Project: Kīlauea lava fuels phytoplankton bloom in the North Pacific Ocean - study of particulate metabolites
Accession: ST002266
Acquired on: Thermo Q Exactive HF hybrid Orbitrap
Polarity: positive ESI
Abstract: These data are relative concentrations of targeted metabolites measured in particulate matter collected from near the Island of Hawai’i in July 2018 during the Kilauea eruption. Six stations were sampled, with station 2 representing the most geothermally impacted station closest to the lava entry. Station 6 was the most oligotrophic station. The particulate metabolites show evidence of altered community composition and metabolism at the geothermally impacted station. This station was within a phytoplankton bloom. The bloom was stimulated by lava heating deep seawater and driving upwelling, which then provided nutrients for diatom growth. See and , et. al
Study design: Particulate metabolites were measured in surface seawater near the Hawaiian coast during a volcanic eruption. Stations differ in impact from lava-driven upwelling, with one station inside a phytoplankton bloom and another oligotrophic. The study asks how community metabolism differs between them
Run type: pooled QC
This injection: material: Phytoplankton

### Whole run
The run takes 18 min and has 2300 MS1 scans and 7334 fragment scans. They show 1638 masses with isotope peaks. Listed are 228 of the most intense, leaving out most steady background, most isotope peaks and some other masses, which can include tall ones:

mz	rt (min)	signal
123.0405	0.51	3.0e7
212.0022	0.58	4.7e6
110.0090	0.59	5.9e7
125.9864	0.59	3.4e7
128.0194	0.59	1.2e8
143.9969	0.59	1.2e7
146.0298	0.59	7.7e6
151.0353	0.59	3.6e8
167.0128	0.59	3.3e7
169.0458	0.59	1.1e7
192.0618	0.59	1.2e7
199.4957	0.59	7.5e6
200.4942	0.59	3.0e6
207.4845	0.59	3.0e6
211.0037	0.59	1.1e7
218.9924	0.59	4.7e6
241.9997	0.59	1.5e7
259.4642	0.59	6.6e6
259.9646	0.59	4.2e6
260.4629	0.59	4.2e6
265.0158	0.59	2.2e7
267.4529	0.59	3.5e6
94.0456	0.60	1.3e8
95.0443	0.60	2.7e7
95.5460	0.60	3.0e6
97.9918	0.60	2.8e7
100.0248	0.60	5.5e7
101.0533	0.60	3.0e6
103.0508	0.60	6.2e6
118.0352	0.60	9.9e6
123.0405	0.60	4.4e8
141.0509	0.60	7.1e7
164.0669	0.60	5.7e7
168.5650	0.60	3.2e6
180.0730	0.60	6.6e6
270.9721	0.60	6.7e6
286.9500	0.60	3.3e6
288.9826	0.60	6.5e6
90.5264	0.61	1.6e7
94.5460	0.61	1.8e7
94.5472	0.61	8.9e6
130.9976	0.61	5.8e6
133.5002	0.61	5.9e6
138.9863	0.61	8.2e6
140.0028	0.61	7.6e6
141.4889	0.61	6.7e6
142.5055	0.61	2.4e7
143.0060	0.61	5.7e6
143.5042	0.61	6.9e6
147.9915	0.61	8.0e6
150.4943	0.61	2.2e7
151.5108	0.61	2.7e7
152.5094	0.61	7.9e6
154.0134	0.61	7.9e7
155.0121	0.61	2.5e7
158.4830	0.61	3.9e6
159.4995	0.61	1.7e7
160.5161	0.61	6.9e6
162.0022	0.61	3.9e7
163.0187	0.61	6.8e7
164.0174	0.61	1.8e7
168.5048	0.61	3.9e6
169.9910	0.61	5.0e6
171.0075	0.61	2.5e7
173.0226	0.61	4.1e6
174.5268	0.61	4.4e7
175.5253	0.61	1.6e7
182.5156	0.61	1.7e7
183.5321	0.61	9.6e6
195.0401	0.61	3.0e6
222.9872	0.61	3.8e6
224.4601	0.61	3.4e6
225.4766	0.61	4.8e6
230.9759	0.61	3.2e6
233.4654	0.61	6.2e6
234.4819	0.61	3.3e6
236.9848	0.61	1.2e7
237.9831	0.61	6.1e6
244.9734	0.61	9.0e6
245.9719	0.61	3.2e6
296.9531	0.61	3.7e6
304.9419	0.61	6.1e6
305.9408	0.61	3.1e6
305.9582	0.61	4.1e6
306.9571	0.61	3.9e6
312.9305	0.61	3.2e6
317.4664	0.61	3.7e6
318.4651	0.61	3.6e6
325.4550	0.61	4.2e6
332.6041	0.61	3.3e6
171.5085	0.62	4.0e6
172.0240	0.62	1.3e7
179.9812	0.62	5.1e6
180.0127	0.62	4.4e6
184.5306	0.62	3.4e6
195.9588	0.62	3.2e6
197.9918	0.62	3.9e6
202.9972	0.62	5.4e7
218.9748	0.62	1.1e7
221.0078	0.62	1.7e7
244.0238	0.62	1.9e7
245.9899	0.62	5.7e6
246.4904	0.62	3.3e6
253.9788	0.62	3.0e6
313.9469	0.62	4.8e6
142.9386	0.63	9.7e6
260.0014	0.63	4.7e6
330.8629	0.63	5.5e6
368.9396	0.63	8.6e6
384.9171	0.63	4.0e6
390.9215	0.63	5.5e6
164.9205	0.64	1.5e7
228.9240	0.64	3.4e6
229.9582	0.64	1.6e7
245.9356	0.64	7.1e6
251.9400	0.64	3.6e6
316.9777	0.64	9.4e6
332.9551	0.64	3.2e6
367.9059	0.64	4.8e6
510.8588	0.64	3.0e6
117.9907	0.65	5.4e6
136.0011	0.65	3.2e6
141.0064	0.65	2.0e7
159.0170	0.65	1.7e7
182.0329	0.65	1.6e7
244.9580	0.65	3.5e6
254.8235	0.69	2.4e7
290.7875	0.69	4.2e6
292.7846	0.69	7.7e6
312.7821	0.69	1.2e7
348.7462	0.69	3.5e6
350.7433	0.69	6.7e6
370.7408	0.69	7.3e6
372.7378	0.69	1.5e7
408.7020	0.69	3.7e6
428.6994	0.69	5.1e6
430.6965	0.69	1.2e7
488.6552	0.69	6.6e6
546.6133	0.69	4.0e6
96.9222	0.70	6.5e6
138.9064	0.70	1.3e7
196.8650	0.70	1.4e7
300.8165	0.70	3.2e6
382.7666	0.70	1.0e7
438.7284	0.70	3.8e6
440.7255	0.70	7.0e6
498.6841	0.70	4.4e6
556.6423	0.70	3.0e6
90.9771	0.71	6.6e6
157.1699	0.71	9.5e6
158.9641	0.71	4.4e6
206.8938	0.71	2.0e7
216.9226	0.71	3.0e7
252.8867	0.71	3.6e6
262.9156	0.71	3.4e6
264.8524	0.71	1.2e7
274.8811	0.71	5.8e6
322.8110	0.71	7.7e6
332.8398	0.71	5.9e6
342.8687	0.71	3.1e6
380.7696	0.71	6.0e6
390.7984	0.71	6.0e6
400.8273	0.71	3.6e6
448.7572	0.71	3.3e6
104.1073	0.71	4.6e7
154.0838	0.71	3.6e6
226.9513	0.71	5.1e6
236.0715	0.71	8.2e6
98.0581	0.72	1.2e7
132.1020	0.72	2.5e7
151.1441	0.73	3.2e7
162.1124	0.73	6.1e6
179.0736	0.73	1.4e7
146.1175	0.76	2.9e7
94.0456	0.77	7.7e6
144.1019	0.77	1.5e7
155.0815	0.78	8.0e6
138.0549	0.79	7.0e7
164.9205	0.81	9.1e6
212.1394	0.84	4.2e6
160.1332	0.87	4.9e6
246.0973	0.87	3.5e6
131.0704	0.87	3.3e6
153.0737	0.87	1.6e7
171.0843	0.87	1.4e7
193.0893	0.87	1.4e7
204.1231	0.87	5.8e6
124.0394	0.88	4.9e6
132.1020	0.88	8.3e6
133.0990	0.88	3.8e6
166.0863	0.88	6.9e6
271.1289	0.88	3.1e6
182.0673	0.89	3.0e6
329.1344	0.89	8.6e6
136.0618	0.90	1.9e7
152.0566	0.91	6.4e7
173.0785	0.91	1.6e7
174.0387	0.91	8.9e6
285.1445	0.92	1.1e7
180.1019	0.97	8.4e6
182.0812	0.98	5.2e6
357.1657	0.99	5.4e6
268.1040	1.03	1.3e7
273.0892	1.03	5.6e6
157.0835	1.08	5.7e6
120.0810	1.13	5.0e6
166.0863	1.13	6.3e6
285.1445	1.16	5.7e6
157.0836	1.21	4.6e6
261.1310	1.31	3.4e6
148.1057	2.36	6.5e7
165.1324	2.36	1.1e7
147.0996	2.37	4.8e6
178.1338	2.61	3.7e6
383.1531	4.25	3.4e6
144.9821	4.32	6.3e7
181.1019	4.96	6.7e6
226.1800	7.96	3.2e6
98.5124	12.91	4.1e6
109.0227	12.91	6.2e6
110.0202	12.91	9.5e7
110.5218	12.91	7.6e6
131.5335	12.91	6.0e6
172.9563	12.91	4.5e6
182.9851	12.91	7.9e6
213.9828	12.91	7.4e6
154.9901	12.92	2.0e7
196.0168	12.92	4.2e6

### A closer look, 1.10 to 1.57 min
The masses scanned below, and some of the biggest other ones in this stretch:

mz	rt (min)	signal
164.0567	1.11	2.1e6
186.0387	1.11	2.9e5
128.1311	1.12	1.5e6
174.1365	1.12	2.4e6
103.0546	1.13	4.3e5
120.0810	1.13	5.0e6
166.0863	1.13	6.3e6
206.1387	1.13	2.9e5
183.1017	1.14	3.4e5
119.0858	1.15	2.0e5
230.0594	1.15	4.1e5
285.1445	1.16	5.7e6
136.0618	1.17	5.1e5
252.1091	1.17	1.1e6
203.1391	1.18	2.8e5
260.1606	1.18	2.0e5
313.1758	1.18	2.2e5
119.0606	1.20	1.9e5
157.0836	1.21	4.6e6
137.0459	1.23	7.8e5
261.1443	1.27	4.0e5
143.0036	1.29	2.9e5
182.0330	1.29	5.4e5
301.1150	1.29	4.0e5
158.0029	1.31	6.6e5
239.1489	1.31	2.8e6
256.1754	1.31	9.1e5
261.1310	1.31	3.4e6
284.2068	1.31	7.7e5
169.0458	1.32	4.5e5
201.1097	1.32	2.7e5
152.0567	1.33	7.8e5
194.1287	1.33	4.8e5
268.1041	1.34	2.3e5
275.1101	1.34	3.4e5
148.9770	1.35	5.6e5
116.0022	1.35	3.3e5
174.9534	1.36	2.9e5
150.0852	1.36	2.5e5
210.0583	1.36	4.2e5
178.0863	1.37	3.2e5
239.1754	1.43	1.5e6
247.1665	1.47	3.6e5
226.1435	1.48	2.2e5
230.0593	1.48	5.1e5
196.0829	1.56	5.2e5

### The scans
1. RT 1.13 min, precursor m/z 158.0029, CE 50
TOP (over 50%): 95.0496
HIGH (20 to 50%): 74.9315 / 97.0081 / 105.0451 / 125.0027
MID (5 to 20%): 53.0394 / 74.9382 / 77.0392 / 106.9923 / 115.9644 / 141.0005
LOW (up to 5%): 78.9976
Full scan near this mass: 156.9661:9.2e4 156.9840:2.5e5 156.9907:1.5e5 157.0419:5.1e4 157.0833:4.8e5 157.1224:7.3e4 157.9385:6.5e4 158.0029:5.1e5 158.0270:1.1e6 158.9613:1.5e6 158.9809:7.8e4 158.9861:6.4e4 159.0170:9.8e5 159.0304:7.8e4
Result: Unassigned. The spectrum may be mixed.

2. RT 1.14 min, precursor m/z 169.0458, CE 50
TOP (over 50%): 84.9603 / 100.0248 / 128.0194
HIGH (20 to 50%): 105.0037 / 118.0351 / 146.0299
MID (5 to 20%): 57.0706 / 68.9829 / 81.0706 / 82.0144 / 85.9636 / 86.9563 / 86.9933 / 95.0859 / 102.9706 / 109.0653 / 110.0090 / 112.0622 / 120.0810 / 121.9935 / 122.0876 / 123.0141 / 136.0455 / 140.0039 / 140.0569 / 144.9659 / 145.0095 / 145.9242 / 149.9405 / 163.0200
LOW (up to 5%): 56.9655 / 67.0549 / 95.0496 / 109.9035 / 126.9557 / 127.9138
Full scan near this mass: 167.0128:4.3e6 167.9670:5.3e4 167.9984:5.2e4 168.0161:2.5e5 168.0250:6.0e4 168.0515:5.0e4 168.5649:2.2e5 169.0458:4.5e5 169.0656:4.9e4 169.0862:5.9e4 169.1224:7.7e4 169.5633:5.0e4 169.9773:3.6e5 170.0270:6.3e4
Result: Probably not a sample metabolite as such: magnesium adduct ion, MgC5H9N2O3+. This scan alone may not settle the call. (p = 0.91) The spectrum may be mixed.

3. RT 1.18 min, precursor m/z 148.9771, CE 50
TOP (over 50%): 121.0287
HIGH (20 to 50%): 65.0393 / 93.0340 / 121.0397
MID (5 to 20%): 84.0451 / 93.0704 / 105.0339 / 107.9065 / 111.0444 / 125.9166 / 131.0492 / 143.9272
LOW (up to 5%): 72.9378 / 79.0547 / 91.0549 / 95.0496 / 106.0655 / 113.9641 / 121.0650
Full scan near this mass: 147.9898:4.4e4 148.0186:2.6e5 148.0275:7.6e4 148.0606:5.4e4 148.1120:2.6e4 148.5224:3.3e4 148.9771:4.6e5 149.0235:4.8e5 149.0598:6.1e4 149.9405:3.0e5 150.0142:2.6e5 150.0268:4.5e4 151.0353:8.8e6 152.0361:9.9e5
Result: No annotation. The spectrum may be mixed.

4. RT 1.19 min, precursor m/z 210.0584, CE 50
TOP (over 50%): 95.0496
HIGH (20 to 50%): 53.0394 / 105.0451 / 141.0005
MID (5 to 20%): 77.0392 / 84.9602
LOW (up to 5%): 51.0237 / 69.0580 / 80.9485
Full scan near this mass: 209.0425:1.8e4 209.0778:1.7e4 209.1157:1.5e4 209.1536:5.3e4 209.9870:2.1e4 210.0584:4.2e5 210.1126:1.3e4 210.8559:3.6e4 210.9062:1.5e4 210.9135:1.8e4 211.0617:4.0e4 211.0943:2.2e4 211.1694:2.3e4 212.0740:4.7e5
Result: Composition C10H12NO2S+; not identified further. (p = 0.98)

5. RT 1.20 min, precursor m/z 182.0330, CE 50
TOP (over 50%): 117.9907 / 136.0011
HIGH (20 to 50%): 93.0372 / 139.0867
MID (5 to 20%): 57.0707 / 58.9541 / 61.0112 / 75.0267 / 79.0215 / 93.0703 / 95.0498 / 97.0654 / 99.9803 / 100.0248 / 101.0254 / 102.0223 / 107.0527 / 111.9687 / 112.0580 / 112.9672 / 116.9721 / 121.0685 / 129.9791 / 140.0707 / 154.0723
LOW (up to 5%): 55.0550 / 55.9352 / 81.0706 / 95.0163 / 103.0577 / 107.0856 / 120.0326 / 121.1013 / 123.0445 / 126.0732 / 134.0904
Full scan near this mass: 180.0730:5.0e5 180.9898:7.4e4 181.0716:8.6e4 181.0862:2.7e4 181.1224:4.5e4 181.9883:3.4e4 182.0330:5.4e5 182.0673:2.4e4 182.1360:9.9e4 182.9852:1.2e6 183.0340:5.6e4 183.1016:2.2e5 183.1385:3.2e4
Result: Not annotated.

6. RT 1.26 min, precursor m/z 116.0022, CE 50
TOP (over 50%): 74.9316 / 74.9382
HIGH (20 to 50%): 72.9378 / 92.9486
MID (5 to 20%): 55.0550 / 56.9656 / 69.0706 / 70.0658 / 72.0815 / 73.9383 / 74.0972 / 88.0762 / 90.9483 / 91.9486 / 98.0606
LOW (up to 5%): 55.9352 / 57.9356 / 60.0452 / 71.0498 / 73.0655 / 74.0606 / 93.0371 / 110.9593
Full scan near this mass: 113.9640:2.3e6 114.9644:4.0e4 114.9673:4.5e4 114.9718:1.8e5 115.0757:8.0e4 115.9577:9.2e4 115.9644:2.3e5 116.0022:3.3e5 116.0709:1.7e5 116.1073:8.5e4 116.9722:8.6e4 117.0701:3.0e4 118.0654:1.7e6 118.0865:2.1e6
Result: Reads as inorganic or metal-containing ion. (p = 0.80) The spectrum may be mixed.

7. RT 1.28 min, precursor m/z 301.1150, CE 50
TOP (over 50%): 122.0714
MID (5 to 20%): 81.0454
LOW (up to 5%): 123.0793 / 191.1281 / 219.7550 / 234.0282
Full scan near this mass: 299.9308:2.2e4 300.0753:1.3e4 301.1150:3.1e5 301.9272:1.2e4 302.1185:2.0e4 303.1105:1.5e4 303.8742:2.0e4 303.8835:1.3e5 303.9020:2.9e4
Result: No confident match or formula.

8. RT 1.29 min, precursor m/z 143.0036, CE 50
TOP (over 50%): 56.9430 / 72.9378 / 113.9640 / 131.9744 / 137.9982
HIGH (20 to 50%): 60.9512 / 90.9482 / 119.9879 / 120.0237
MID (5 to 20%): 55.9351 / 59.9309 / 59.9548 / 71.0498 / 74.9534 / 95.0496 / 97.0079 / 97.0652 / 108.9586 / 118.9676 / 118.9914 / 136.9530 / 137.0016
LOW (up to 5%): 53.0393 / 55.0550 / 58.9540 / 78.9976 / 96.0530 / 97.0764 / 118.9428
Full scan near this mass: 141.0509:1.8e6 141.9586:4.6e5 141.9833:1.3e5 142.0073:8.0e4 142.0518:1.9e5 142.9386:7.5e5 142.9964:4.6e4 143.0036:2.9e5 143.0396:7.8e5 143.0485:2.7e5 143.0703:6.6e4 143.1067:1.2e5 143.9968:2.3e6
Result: Reads as inorganic or metal-containing ion. (p = 0.80) The spectrum may be mixed.

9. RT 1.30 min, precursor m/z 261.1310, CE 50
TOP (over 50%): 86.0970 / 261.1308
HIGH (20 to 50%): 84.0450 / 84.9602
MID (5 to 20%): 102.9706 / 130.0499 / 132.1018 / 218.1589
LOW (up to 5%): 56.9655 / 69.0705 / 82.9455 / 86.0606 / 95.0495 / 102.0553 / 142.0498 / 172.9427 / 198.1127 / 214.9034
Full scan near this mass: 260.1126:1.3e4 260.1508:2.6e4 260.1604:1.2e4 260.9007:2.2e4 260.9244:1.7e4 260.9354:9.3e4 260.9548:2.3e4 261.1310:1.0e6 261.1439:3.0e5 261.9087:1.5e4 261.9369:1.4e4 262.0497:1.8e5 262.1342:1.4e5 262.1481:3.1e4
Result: Unassigned.

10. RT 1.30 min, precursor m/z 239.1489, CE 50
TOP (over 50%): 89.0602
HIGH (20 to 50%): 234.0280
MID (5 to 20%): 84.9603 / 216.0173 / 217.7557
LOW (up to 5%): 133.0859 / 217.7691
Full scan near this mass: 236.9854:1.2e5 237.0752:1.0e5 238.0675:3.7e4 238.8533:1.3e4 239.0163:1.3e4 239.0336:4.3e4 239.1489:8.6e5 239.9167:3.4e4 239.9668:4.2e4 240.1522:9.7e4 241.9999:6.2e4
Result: Ion C10H23O6+, likely [M+H]+ of C10H22O6; structure open. (p = 0.91).
Ranked candidates for C10H22O6 [M+H]+:
pentaethylene glycol, OCCOCCOCCOCCOCCO 44%
something else 56%

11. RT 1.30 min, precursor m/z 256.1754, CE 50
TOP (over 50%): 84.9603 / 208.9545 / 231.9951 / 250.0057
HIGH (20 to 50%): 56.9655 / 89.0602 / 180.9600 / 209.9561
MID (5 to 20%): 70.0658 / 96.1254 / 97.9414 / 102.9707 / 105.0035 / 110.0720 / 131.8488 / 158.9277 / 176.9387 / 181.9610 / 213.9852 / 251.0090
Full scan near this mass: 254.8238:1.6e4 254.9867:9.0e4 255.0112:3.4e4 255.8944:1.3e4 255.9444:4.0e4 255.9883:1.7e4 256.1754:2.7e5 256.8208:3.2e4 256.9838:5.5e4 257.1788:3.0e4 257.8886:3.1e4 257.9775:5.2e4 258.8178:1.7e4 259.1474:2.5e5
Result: Elutes with scan 10, and together they fit one molecule, C10H22O6, as [M+H]+ there and [M+NH4]+ here. The ion is then C10H26NO6+.

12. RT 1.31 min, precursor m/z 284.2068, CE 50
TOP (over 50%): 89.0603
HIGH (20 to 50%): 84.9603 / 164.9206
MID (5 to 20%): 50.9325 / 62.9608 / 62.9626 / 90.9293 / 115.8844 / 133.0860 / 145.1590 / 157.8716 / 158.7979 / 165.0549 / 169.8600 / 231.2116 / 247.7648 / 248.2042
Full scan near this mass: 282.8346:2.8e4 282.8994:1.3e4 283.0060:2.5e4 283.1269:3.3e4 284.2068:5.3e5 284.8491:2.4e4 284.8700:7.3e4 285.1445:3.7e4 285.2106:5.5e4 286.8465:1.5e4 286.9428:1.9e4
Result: Composition C12H30NO6+; not identified further. This scan alone may not settle the call. Some main peaks are unassigned, so the spectrum may be mixed.

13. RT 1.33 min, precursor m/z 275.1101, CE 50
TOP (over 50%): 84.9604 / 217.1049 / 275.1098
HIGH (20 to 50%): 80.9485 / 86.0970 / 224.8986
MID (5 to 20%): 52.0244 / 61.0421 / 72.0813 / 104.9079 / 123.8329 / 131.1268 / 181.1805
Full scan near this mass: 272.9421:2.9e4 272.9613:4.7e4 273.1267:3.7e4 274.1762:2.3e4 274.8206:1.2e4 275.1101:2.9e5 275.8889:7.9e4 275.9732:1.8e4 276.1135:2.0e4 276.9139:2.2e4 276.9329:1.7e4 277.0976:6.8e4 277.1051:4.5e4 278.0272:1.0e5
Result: Not annotated.

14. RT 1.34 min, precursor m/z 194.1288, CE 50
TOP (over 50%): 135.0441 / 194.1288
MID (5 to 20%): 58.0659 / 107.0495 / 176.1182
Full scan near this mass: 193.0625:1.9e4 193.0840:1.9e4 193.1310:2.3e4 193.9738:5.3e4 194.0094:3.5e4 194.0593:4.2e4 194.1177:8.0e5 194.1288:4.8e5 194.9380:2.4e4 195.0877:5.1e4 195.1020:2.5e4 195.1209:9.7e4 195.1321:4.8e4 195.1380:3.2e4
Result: Ion formula probably C10H16N3O+. The call may need more than this one scan. The spectrum may be mixed.

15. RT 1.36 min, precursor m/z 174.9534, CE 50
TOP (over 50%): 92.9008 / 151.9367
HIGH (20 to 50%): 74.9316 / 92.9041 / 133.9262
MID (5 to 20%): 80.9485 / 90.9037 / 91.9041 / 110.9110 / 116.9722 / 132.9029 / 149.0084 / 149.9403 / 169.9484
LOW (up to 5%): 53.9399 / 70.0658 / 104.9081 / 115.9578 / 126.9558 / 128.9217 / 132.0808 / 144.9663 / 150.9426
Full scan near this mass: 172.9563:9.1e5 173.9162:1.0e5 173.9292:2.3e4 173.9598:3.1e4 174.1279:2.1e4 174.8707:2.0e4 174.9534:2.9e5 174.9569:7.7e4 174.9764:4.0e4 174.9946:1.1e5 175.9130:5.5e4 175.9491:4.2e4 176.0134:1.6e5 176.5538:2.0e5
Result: Reads as inorganic or metal-containing ion. (p = 0.80)

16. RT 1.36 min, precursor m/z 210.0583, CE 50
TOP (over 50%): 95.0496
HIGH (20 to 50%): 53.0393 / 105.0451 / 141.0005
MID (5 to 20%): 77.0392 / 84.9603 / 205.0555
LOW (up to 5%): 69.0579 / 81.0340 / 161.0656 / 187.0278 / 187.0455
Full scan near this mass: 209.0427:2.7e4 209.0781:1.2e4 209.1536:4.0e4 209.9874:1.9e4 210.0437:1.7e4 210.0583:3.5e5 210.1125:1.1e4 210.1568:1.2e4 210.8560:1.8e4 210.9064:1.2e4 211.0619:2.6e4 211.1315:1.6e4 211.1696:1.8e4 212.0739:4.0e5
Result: Composition C10H12NO2S+; not identified further. (p = 0.98) Likely class: Benzene and substituted derivatives.

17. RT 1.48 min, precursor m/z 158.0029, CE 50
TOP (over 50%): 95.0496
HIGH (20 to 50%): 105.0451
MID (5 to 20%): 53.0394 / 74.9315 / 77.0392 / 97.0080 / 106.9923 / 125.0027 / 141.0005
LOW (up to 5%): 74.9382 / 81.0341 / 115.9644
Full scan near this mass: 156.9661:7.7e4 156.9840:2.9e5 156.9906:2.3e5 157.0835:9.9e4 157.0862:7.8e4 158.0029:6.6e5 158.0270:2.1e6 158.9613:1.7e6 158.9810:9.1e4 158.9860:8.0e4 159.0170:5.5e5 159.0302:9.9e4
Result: Unassigned. The spectrum may be mixed.

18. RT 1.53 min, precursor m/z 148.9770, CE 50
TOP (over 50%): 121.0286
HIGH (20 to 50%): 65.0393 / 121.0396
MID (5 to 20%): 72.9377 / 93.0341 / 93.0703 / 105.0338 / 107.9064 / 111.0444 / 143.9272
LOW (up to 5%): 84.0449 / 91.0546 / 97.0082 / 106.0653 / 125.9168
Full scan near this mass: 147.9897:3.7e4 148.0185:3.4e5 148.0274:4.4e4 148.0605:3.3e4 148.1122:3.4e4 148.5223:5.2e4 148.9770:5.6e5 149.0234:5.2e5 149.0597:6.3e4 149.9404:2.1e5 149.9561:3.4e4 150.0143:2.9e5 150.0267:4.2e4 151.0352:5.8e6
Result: No annotation. The spectrum may be mixed.

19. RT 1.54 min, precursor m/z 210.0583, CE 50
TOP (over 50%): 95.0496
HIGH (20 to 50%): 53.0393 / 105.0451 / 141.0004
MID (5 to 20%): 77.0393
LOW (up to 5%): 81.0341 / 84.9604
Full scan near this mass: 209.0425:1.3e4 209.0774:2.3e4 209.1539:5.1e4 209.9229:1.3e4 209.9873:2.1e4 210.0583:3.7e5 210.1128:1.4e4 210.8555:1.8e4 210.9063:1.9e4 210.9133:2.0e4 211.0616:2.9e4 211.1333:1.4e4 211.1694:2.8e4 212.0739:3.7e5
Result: Composition C10H12NO2S+; not identified further. (p = 0.98) Likely class: Benzene and substituted derivatives.

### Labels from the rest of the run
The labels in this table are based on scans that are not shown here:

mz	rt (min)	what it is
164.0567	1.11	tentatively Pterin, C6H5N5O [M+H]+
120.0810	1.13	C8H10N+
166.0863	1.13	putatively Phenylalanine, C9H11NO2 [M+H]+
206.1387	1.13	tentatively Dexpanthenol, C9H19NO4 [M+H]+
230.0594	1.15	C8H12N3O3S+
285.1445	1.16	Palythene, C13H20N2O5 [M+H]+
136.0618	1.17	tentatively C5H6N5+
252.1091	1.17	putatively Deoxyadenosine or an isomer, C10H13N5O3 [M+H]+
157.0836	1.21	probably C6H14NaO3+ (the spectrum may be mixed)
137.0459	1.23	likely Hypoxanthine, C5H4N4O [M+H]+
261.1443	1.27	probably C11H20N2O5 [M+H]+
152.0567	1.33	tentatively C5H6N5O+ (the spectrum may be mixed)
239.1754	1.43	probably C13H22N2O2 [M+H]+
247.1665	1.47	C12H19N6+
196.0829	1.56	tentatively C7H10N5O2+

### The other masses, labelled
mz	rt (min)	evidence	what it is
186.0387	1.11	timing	probably [M+Na]+ of the molecule that gives 164.0567 (tentatively Pterin)
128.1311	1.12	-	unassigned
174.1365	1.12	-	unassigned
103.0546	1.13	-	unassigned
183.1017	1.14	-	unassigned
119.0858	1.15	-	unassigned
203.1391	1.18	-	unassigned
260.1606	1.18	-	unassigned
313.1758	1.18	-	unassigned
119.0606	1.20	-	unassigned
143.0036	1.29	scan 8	probably an inorganic or metal-containing ion
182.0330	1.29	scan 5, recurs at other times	unassigned (perhaps background, or a peak's tail)
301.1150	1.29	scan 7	unassigned
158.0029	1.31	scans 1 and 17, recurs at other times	unassigned (perhaps background, or a peak's tail)
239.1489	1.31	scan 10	probably C10H22O6 [M+H]+
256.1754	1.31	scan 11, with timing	probably [M+NH4]+ of the molecule that gives 239.1489 (C10H22O6)
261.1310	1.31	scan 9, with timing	probably [M+Na]+ of the molecule that gives 239.1489 (C10H22O6)
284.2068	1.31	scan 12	probably C12H30NO6+ (the spectrum may be mixed)
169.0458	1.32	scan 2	probably a magnesium adduct ion
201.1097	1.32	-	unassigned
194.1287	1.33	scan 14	tentatively C10H16N3O+ (the spectrum may be mixed)
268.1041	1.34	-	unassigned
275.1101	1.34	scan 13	unassigned
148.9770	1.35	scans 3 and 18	unassigned
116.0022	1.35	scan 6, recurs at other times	probably an inorganic or metal-containing ion (perhaps background, or a peak's tail)
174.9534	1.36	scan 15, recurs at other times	probably an inorganic or metal-containing ion (perhaps background, or a peak's tail)
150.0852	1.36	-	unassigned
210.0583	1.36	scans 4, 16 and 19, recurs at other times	C10H12NO2S+ (perhaps background, or a peak's tail)
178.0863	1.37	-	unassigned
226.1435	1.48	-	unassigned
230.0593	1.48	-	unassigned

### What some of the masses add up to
- At 1.11 min, 2 masses probably come from one molecule, tentatively Pterin (C6H5N5O): 164.0567 [M+H]+ and 186.0387 [M+Na]+.
- At 1.31 min, 3 masses probably come from one molecule, C10H22O6: 239.1489 [M+H]+, 261.1310 [M+Na]+ and 256.1754 [M+NH4]+.